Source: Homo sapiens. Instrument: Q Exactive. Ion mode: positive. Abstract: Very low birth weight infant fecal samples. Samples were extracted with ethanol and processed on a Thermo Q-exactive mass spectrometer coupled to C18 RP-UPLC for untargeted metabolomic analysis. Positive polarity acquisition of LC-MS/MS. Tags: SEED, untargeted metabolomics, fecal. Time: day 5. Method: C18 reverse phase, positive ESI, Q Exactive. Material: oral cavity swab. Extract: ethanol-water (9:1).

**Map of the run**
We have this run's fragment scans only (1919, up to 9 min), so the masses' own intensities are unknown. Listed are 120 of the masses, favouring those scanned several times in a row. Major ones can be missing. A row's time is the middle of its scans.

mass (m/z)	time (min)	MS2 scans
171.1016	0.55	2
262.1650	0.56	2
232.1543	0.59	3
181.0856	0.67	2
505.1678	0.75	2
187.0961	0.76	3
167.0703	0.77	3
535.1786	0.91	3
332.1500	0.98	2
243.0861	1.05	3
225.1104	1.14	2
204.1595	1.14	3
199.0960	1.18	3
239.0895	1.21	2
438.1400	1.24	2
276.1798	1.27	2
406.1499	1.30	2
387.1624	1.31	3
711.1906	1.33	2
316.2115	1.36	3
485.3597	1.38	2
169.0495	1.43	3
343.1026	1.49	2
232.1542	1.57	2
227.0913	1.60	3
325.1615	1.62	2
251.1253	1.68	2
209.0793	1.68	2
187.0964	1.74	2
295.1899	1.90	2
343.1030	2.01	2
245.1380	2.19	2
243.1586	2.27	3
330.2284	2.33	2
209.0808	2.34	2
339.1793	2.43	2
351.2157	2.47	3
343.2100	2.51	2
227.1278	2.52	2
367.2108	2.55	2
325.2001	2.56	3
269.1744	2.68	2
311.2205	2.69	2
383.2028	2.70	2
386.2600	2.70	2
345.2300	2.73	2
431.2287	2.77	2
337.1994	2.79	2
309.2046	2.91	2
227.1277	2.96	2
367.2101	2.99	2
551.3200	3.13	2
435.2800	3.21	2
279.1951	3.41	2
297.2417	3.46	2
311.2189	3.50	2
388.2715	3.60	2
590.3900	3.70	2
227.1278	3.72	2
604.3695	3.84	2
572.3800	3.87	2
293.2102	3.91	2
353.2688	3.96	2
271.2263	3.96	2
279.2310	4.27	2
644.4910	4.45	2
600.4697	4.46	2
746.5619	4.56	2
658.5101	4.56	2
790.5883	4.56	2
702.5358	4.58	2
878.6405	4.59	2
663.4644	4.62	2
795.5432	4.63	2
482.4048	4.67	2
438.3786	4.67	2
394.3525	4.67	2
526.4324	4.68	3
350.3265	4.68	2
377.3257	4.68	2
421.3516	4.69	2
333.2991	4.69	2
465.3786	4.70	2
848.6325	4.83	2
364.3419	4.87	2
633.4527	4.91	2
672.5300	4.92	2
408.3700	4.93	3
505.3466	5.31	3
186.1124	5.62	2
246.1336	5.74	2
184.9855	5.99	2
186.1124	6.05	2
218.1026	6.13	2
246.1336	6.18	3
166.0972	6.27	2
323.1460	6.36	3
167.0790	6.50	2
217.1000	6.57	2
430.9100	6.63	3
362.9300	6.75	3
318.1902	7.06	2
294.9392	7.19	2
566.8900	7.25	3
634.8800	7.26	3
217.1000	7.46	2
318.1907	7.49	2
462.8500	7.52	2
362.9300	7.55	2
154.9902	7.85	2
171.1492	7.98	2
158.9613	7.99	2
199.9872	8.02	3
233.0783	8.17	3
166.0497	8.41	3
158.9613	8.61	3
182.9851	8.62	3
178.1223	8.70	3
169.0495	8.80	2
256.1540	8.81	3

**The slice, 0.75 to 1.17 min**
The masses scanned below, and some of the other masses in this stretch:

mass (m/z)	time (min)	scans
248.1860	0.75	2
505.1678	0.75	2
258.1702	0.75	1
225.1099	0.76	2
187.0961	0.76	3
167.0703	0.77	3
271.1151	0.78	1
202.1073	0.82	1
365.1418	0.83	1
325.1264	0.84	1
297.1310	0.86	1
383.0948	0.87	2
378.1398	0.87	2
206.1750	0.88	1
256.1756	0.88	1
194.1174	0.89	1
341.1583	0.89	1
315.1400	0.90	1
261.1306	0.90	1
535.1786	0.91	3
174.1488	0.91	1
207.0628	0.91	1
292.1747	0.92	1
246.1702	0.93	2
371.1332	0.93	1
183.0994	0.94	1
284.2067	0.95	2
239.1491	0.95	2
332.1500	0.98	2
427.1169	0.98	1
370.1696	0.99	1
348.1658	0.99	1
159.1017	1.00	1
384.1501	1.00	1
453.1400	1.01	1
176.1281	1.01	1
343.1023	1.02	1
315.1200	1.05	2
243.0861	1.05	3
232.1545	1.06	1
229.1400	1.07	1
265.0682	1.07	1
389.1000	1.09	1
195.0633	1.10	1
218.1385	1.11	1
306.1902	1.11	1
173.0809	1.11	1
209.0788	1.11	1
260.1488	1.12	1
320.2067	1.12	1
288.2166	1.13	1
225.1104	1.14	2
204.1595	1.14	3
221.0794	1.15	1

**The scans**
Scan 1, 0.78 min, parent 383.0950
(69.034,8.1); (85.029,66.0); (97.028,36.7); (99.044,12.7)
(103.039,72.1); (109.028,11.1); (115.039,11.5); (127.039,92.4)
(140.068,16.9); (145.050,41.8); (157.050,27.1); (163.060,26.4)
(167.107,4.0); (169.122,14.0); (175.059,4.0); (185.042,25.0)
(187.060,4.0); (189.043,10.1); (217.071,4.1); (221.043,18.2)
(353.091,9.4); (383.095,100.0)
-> Likely formula C15H20O10 ([M+Na]+, ion C15H20NaO10+).
Fragment ions: m/z 69.034 C4H5O+; m/z 85.029 C4H5O2+; m/z 97.028 C5H5O2+; m/z 99.044 C5H7O2+; m/z 103.039 C4H7O3+; m/z 109.028 C6H5O2+; m/z 115.039 C5H7O3+; m/z 127.039 C6H7O3+; m/z 145.050 C6H9O4+; m/z 157.050 C7H9O4+; m/z 163.060 C6H11O5+; m/z 167.107 C10H15O2+; m/z 169.122 C10H17O2+; m/z 175.059 C7H11O5+; m/z 185.042 C6H10NaO5+; m/z 187.060 C8H11O5+; m/z 217.071 C9H13O6+; m/z 221.043 C9H10NaO5+; m/z 383.095 precursor

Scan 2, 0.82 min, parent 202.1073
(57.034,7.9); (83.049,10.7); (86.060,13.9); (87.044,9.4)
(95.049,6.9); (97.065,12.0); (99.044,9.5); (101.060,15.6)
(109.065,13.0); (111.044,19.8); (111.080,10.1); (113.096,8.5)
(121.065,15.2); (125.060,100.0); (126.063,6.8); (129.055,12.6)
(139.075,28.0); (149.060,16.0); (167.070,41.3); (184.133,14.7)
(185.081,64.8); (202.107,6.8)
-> Composition C9H16NO4+; not identified further.
Fragment ions: m/z 57.034 C3H5O+; m/z 83.049 C5H7O+; m/z 87.044 C4H7O2+; m/z 95.049 C6H7O+; m/z 97.065 C6H9O+; m/z 99.044 C5H7O2+; m/z 101.060 C5H9O2+; m/z 109.065 C7H9O+ (C2H7NO3 lost); m/z 111.044 C6H7O2+ (C3H9NO2 lost); m/z 111.080 C7H11O+ (C2H5NO3 lost); m/z 113.096 C7H13O+ (C2H3NO3 lost); m/z 121.065 C8H9O+; m/z 125.060 C7H9O2+ (C2H7NO2 lost); m/z 129.055 C6H9O3+ (C3H7NO lost); m/z 139.075 C8H11O2+ (CH5NO2 lost); m/z 149.060 C9H9O2+ (2 H2O + NH3 lost); m/z 167.070 C9H11O3+ (H2O + NH3 lost); m/z 185.081 C9H13O4+ (NH3 lost); m/z 202.107 precursor

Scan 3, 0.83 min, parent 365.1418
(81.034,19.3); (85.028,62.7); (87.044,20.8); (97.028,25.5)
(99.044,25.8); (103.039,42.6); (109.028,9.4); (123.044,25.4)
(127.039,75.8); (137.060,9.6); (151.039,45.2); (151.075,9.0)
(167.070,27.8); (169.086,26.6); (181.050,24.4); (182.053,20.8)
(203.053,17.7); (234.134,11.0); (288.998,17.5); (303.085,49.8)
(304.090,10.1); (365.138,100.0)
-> Fragments with one fitting formula: 103.039 C4H7O3+, 87.044 C4H7O2+, 85.028 C4H5O2+. Formula: undetermined. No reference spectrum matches.

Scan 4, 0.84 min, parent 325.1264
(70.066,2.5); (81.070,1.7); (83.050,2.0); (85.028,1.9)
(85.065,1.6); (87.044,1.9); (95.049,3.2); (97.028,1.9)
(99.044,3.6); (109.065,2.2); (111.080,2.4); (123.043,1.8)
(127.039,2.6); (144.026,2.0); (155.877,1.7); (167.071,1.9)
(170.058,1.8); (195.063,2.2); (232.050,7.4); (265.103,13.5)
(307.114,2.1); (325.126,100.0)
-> Fragments with one fitting formula: 87.044 C4H7O2+, 85.028 C4H5O2+, 83.050 C5H7O+, 81.070 C6H9+, 70.066 C4H8N+. Often a marker: 70.066 (proline immonium); isomers are possible. Formula: undetermined. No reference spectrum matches.

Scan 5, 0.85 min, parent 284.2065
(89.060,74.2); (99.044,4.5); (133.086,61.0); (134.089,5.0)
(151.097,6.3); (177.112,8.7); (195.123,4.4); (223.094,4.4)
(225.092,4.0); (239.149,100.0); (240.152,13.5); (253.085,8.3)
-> [M+NH4]+ of C12H26O6; best candidate, uncertain: 3,6,9,12,15-Pentaoxaheptadecan-1-ol, CCOCCOCCOCCOCCOCCO. Likely class: Organooxygen compounds.
Candidates for C12H26O6 [M+NH4]+, with the chance of each: 3,6,9,12,15-Pentaoxaheptadecan-1-ol, CCOCCOCCOCCOCCOCCO (0.53); not listed (0.47)
Fragment ions: m/z 89.060 C4H9O2+; m/z 99.044 C5H7O2+; m/z 133.086 C6H13O3+; m/z 151.097 C6H15O4+; m/z 195.123 C8H19O5+ (C4H11NO lost); m/z 239.149 C10H23O6+ (C2H7N lost)

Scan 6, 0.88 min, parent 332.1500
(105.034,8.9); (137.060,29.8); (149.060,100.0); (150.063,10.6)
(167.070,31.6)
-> [M+NH4]+ of C18H18O5; best candidate, uncertain: Diethylene glycol dibenzoate, O=C(OCCOCCOC(=O)c1ccccc1)c1ccccc1. Likely class: Benzene and substituted derivatives.
Candidates for C18H18O5 [M+NH4]+, with the chance of each: Diethylene glycol dibenzoate, O=C(OCCOCCOC(=O)c1ccccc1)c1ccccc1 (0.66); not listed (0.34)
Fragment ions: m/z 105.034 C7H5O+; m/z 137.060 C8H9O2+; m/z 149.060 C9H9O2+; m/z 167.070 C9H11O3+

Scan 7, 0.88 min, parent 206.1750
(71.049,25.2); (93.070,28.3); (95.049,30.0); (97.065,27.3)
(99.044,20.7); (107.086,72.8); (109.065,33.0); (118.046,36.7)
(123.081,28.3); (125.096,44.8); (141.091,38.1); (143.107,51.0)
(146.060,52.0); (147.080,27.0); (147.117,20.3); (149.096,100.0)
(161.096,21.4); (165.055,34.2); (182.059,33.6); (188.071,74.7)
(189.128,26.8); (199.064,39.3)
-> Likely formula C10H20O3 ([M+NH4]+, ion C10H24NO3+). Some main peaks are unassigned, so the spectrum may be mixed.

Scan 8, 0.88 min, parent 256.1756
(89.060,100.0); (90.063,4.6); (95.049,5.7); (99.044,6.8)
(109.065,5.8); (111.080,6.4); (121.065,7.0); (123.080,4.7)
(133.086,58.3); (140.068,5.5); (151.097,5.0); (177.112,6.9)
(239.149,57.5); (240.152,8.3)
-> Likely pentaethylene glycol, OCCOCCOCCOCCOCCO (C10H22O6, [M+NH4]+). Likely class: Organooxygen compounds.
Candidates for C10H22O6 [M+NH4]+, with the chance of each: pentaethylene glycol, OCCOCCOCCOCCOCCO (0.87); not listed (0.13)
Fragment ions: m/z 89.060 C4H9O2+ (*CCOCCO); m/z 95.049 C6H7O+; m/z 99.044 C5H7O2+; m/z 109.065 C7H9O+; m/z 111.080 C7H11O+; m/z 121.065 C8H9O+; m/z 133.086 C6H13O3+ (*CCOCCOCCO); m/z 151.097 C6H15O4+ (*OCCOCCOCCO); m/z 177.112 C8H17O4+ (*CCOCCOCCOCCO); m/z 239.149 C10H23O6+ (NH3 lost)

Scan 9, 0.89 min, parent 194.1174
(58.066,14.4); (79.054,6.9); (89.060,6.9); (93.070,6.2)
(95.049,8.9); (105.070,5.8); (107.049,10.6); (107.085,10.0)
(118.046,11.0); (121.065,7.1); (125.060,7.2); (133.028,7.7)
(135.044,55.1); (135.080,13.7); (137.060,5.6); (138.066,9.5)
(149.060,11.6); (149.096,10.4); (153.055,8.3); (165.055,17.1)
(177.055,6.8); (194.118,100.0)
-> Likely formula C11H15NO2 ([M+H]+, ion C11H16NO2+).
Candidates for C11H15NO2 [M+H]+, with the chance of each: 3,4-Methylenedioxy-N-methylamphetamine (MDMA), CNC(C)Cc1ccc2c(c1)OCO2 (0.16); 1,3-Benzodioxolylbutanamine, CCC(N)Cc1ccc2c(c1)OCO2 (0.09); not listed (0.75)
Fragment ions: m/z 58.066 C3H8N+; m/z 79.054 C6H7+; m/z 93.070 C7H9+; m/z 95.049 C6H7O+ (C5H9NO lost); m/z 105.070 C8H9+ (C3H7NO2 lost); m/z 107.049 C7H7O+ (C4H9NO lost); m/z 107.085 C8H11+ (C3H5NO2 lost); m/z 121.065 C8H9O+ (C3H7NO lost); m/z 125.060 C7H9O2+ (C4H7N lost); m/z 135.044 C8H7O2+ (C3H9N lost); m/z 137.060 C8H9O2+ (C3H7N lost); m/z 149.060 C9H9O2+ (C2H7N lost); m/z 194.118 precursor

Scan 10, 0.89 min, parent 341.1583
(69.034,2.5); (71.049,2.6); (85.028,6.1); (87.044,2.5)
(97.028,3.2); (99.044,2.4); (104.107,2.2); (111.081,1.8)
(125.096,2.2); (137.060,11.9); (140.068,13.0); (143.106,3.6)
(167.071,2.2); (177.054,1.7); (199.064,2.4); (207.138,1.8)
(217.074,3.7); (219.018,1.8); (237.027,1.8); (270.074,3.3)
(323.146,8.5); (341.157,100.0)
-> Fragments with one fitting formula: 111.081 C7H11O+, 104.107 C5H14NO+, 87.044 C4H7O2+, 85.028 C4H5O2+, 71.049 C4H7O+, 69.034 C4H5O+. Often a marker: 104.107 (choline); isomers are possible. Formula candidates: C11H26N4O6P+, score 0.23. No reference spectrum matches.

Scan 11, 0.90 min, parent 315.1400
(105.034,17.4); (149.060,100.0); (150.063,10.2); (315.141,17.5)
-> Formula candidates: C10H23N2O9+, score 0.10. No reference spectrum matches.

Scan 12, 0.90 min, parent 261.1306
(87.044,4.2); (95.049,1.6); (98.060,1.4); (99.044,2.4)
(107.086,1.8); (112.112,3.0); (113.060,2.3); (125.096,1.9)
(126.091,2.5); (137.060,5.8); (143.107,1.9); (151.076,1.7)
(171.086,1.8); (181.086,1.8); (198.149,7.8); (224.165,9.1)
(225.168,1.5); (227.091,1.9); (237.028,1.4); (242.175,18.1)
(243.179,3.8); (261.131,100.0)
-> Elutes with scan 8, and the two masses fit one molecule, C10H22O6, as [M+NH4]+ there and [M+Na]+ here. That would make the ion C10H22NaO6+.

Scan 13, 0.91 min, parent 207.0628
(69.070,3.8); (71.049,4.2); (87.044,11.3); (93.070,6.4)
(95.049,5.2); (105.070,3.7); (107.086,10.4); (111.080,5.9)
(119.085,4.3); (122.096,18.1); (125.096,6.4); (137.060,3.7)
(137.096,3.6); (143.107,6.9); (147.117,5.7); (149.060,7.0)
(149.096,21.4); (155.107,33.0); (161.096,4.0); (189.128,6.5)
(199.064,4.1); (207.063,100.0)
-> Best ion formula, uncertain: C9H12NaO4+.

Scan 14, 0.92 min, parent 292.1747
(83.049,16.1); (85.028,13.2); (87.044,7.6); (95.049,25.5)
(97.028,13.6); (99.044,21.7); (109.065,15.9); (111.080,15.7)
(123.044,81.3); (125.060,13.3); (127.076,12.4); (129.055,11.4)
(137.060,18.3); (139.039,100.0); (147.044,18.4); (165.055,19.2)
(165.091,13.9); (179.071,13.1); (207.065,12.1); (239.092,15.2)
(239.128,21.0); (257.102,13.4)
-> Composition C13H26NO6+; not identified further. This scan alone may not settle the call.
Fragment ions: m/z 83.049 C5H7O+; m/z 85.028 C4H5O2+; m/z 87.044 C4H7O2+; m/z 95.049 C6H7O+; m/z 97.028 C5H5O2+; m/z 99.044 C5H7O2+; m/z 109.065 C7H9O+; m/z 111.080 C7H11O+; m/z 123.044 C7H7O2+; m/z 125.060 C7H9O2+; m/z 127.076 C7H11O2+; m/z 129.055 C6H9O3+; m/z 137.060 C8H9O2+; m/z 139.039 C7H7O3+; m/z 147.044 C9H7O2+; m/z 165.091 C10H13O2+; m/z 179.071 C10H11O3+; m/z 239.128 C13H19O4+ (2 H2O + NH3 lost)

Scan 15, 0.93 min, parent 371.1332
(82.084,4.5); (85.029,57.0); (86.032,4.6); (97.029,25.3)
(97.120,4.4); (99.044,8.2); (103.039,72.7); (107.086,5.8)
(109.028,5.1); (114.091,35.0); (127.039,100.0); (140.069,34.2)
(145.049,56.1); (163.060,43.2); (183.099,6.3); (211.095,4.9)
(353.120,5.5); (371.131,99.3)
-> Fragments with one fitting formula: 107.086 C8H11+, 103.039 C4H7O3+, 85.029 C4H5O2+. Formula: undetermined. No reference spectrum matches.

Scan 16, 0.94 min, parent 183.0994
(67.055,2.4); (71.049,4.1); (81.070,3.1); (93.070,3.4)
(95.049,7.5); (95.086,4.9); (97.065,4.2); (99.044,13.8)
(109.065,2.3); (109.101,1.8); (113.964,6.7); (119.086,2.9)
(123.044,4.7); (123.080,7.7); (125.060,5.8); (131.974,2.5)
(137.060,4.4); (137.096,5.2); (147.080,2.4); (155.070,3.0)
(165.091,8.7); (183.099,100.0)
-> Best ion formula, uncertain: C6H11N6O+. This scan alone may not settle the call.

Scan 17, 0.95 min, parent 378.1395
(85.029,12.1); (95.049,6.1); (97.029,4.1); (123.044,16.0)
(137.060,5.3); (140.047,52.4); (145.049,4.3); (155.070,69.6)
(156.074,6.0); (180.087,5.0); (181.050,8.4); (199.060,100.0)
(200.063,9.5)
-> Comes out with scan 1, and together they fit one molecule, C15H20O10, as [M+Na]+ there and [M+NH4]+ here. [M+NH4]+ of C15H20O10: Glucosyringic acid, COc1cc(C(=O)O)cc(OC)c1OC1OC(CO)C(O)C(O)C1O, or an isomer much like it. Likely class: Tannins.
Candidates for C15H20O10 [M+NH4]+, with the chance of each: Glucosyringic acid, COc1cc(C(=O)O)cc(OC)c1OC1OC(CO)C(O)C(O)C1O (0.40); Benzoic acid + 1O, 2MeO, O-Hex, COc1cc(C(=O)OC2OC(CO)C(O)C(O)C2O)cc(OC)c1O (0.12); not listed (0.48)
Fragment ions: m/z 85.029 C4H5O2+; m/z 95.049 C6H7O+; m/z 97.029 C5H5O2+; m/z 123.044 C7H7O2+; m/z 137.060 C8H9O2+; m/z 140.047 C7H8O3+•; m/z 145.049 C6H9O4+; m/z 155.070 C8H11O3+; m/z 180.087 C6H14NO5+; m/z 181.050 C9H9O4+; m/z 199.060 C9H11O5+

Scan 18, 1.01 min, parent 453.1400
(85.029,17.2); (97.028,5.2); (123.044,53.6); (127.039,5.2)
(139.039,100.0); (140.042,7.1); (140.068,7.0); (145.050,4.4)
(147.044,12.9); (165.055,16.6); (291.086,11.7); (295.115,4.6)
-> Likely formula C21H24O11 ([M+H]+, ion C21H25O11+). Likely class: Flavonoids.
Candidates for C21H24O11 [M+H]+, with the chance of each: Catechin 7-O-glucopyranoside, OCC1OC(Oc2cc(O)c3c(c2)OC(c2ccc(O)c(O)c2)C(O)C3)C(O)C(O)C1O (0.50); Catechin-5-O-glucoside, OCC1OC(Oc2cc(O)cc3c2CC(O)C(c2ccc(O)c(O)c2)O3)C(O)C(O)C1O (0.17); Catechin 4'-O-glucopyranoside, OCC1OC(Oc2ccc(C3Oc4cc(O)cc(O)c4CC3O)cc2O)C(O)C(O)C1O (0.07); Catechin 3'-glucoside, OCC1OC(Oc2cc(C3Oc4cc(O)cc(O)c4CC3O)ccc2O)C(O)C(O)C1O (0.05); not listed (0.21)
Fragment ions: m/z 85.029 C4H5O2+; m/z 97.028 C5H5O2+; m/z 123.044 C7H7O2+; m/z 127.039 C6H7O3+; m/z 139.039 C7H7O3+; m/z 145.050 C6H9O4+; m/z 147.044 C9H7O2+; m/z 165.055 C9H9O3+; m/z 291.086 C15H15O6+

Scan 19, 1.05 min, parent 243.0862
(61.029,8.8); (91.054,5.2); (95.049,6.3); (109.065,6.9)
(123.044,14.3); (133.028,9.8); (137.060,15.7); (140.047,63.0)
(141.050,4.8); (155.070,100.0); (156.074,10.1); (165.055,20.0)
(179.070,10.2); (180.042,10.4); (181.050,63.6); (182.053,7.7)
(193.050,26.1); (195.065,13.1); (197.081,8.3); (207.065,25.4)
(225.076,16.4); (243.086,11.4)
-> Likely formula C11H14O6 ([M+H]+, ion C11H15O6+). Likely class: Organooxygen compounds.
Candidates for C11H14O6 [M+H]+, with the chance of each: 2,3-dihydroxy-1-(4-hydroxy-3,5-dimethoxyphenyl)propan-1-one, COc1cc(C(=O)C(O)CO)cc(OC)c1O (0.48); methyl 2-hydroxy-2-(4-hydroxy-3,5-dimethoxyphenyl)acetate, COC(=O)C(O)c1cc(OC)c(O)c(OC)c1 (0.04); not listed (0.48)
Fragment ions: m/z 61.029 C2H5O2+; m/z 91.054 C7H7+; m/z 95.049 C6H7O+; m/z 109.065 C7H9O+; m/z 123.044 C7H7O2+; m/z 133.028 C8H5O2+; m/z 137.060 C8H9O2+; m/z 140.047 C7H8O3+•; m/z 155.070 C8H11O3+ (C3H4O3 lost); m/z 165.055 C9H9O3+ (C2H6O3 lost); m/z 179.070 C10H11O3+ (CH2O2 + H2O lost); m/z 180.042 C9H8O4+•; m/z 181.050 C9H9O4+ (C2H6O2 lost); m/z 193.050 C10H9O4+; m/z 195.065 C10H11O4+ (CH4O2 lost); m/z 197.081 C10H13O4+ (CH2O2 lost); m/z 207.065 C11H11O4+ (2 H2O lost); m/z 225.076 C11H13O5+ (H2O lost); m/z 243.086 precursor

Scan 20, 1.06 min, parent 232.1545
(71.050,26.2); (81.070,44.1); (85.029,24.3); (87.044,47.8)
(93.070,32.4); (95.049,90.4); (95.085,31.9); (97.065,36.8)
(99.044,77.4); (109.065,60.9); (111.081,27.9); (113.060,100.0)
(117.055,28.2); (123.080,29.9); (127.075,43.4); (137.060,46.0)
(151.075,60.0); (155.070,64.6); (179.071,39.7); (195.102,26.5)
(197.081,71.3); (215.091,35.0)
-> Composition C11H22NO4+; not identified further.
Fragment ions: m/z 71.050 C4H7O+; m/z 81.070 C6H9+; m/z 85.029 C4H5O2+; m/z 87.044 C4H7O2+; m/z 93.070 C7H9+; m/z 95.049 C6H7O+; m/z 95.085 C7H11+; m/z 97.065 C6H9O+; m/z 99.044 C5H7O2+; m/z 109.065 C7H9O+; m/z 111.081 C7H11O+; m/z 113.060 C6H9O2+; m/z 117.055 C5H9O3+; m/z 127.075 C7H11O2+; m/z 137.060 C8H9O2+; m/z 151.075 C9H11O2+; m/z 155.070 C8H11O3+

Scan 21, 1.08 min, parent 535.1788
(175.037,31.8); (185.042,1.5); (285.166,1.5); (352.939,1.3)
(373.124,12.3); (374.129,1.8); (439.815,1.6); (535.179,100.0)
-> Composition C24H32NaO12+; not identified further.
Fragment ions: m/z 175.037 C8H8NaO3+; m/z 185.042 C6H10NaO5+; m/z 285.166 C13H26NaO5+; m/z 373.124 C18H22NaO7+; m/z 535.179 precursor

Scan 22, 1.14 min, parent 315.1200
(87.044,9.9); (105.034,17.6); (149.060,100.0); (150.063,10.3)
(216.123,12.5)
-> Likely Diethylene glycol dibenzoate, O=C(OCCOCCOC(=O)c1ccccc1)c1ccccc1 (C18H18O5, [M+H]+).
Candidates for C18H18O5 [M+H]+, with the chance of each: Diethylene glycol dibenzoate, O=C(OCCOCCOC(=O)c1ccccc1)c1ccccc1 (0.82); not listed (0.18)
Fragment ions: m/z 87.044 C4H7O2+; m/z 105.034 C7H5O+ benzoyl; m/z 149.060 C9H9O2+ (*CCOC(=O)c1ccccc1)

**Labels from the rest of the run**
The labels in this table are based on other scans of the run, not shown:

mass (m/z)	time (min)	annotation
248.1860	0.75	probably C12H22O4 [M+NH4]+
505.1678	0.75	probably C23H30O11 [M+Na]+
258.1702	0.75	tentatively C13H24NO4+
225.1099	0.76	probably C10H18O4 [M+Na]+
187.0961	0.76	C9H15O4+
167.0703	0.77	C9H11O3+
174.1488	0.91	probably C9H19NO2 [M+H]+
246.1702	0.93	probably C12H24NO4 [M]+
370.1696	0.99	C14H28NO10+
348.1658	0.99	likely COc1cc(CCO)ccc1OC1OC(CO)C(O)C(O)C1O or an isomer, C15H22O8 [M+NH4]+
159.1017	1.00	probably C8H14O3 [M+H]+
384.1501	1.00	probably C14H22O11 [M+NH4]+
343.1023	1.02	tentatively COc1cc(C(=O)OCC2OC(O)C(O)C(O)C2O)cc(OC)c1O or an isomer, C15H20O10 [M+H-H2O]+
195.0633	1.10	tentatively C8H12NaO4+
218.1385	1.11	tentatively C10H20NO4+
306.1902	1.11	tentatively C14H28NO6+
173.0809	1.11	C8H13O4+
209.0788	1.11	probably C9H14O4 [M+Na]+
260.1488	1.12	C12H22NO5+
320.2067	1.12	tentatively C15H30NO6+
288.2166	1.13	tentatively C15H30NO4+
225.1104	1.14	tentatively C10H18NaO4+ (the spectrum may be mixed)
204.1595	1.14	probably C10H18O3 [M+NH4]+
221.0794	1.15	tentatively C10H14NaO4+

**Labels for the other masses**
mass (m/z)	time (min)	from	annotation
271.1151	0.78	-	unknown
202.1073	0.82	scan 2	C9H16NO4+
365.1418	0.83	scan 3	unknown
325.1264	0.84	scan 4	unknown
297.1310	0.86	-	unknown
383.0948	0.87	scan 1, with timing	probably [M+Na]+ of the molecule that gives 378.1398 (Glucosyringic acid or an isomer)
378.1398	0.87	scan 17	Glucosyringic acid or an isomer, C15H20O10 [M+NH4]+
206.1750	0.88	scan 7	probably C10H20O3 [M+NH4]+ (the spectrum may be mixed)
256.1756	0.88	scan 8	likely pentaethylene glycol, C10H22O6 [M+NH4]+, usually a lab contaminant
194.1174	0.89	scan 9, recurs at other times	probably C11H15NO2 [M+H]+ (perhaps background, or a peak's tail)
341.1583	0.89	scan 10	unknown
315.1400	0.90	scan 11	unknown
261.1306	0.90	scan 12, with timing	probably [M+Na]+ of the molecule that gives 256.1756 (likely pentaethylene glycol), usually a lab contaminant
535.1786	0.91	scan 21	C24H32NaO12+
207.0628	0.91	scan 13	tentatively C9H12NaO4+
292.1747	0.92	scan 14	probably C13H26NO6+
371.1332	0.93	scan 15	unknown
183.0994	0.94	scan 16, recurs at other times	tentatively C6H11N6O+ (perhaps background, or a peak's tail)
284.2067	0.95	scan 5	tentatively 3,6,9,12,15-Pentaoxaheptadecan-1-ol, C12H26O6 [M+NH4]+, usually a lab contaminant
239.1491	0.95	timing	probably [M+H]+ of the molecule that gives 256.1756 (likely pentaethylene glycol), usually a lab contaminant
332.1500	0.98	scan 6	tentatively Diethylene glycol dibenzoate, C18H18O5 [M+NH4]+, usually a lab contaminant
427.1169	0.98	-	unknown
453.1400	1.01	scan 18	probably C21H24O11 [M+H]+
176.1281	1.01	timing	probably [M+NH4]+ of the molecule that gives 159.1017 (C8H14O3)
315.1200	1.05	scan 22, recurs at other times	likely Diethylene glycol dibenzoate, C18H18O5 [M+H]+, usually a lab contaminant (perhaps background, or a peak's tail)
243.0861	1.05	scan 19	probably C11H14O6 [M+H]+
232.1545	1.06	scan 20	C11H22NO4+
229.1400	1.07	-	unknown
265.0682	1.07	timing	probably [M+Na]+ of the molecule that gives 243.0861 (C11H14O6)
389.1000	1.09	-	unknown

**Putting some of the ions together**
- At 0.87 min, 2 masses probably come from one molecule, Glucosyringic acid or an isomer (C15H20O10): 378.1398 [M+NH4]+ and 383.0948 [M+Na]+.
- At 0.88 min, 3 masses probably come from one molecule, likely pentaethylene glycol (C10H22O6), usually a lab contaminant: 256.1756 [M+NH4]+, 239.1491 [M+H]+ and 261.1306 [M+Na]+.
- At 1.00 min, 2 masses probably come from one molecule, C8H14O3: 159.1017 [M+H]+ and 176.1281 [M+NH4]+.
- At 1.05 min, 2 masses probably come from one molecule, C11H14O6: 243.0861 [M+H]+ and 265.0682 [M+Na]+.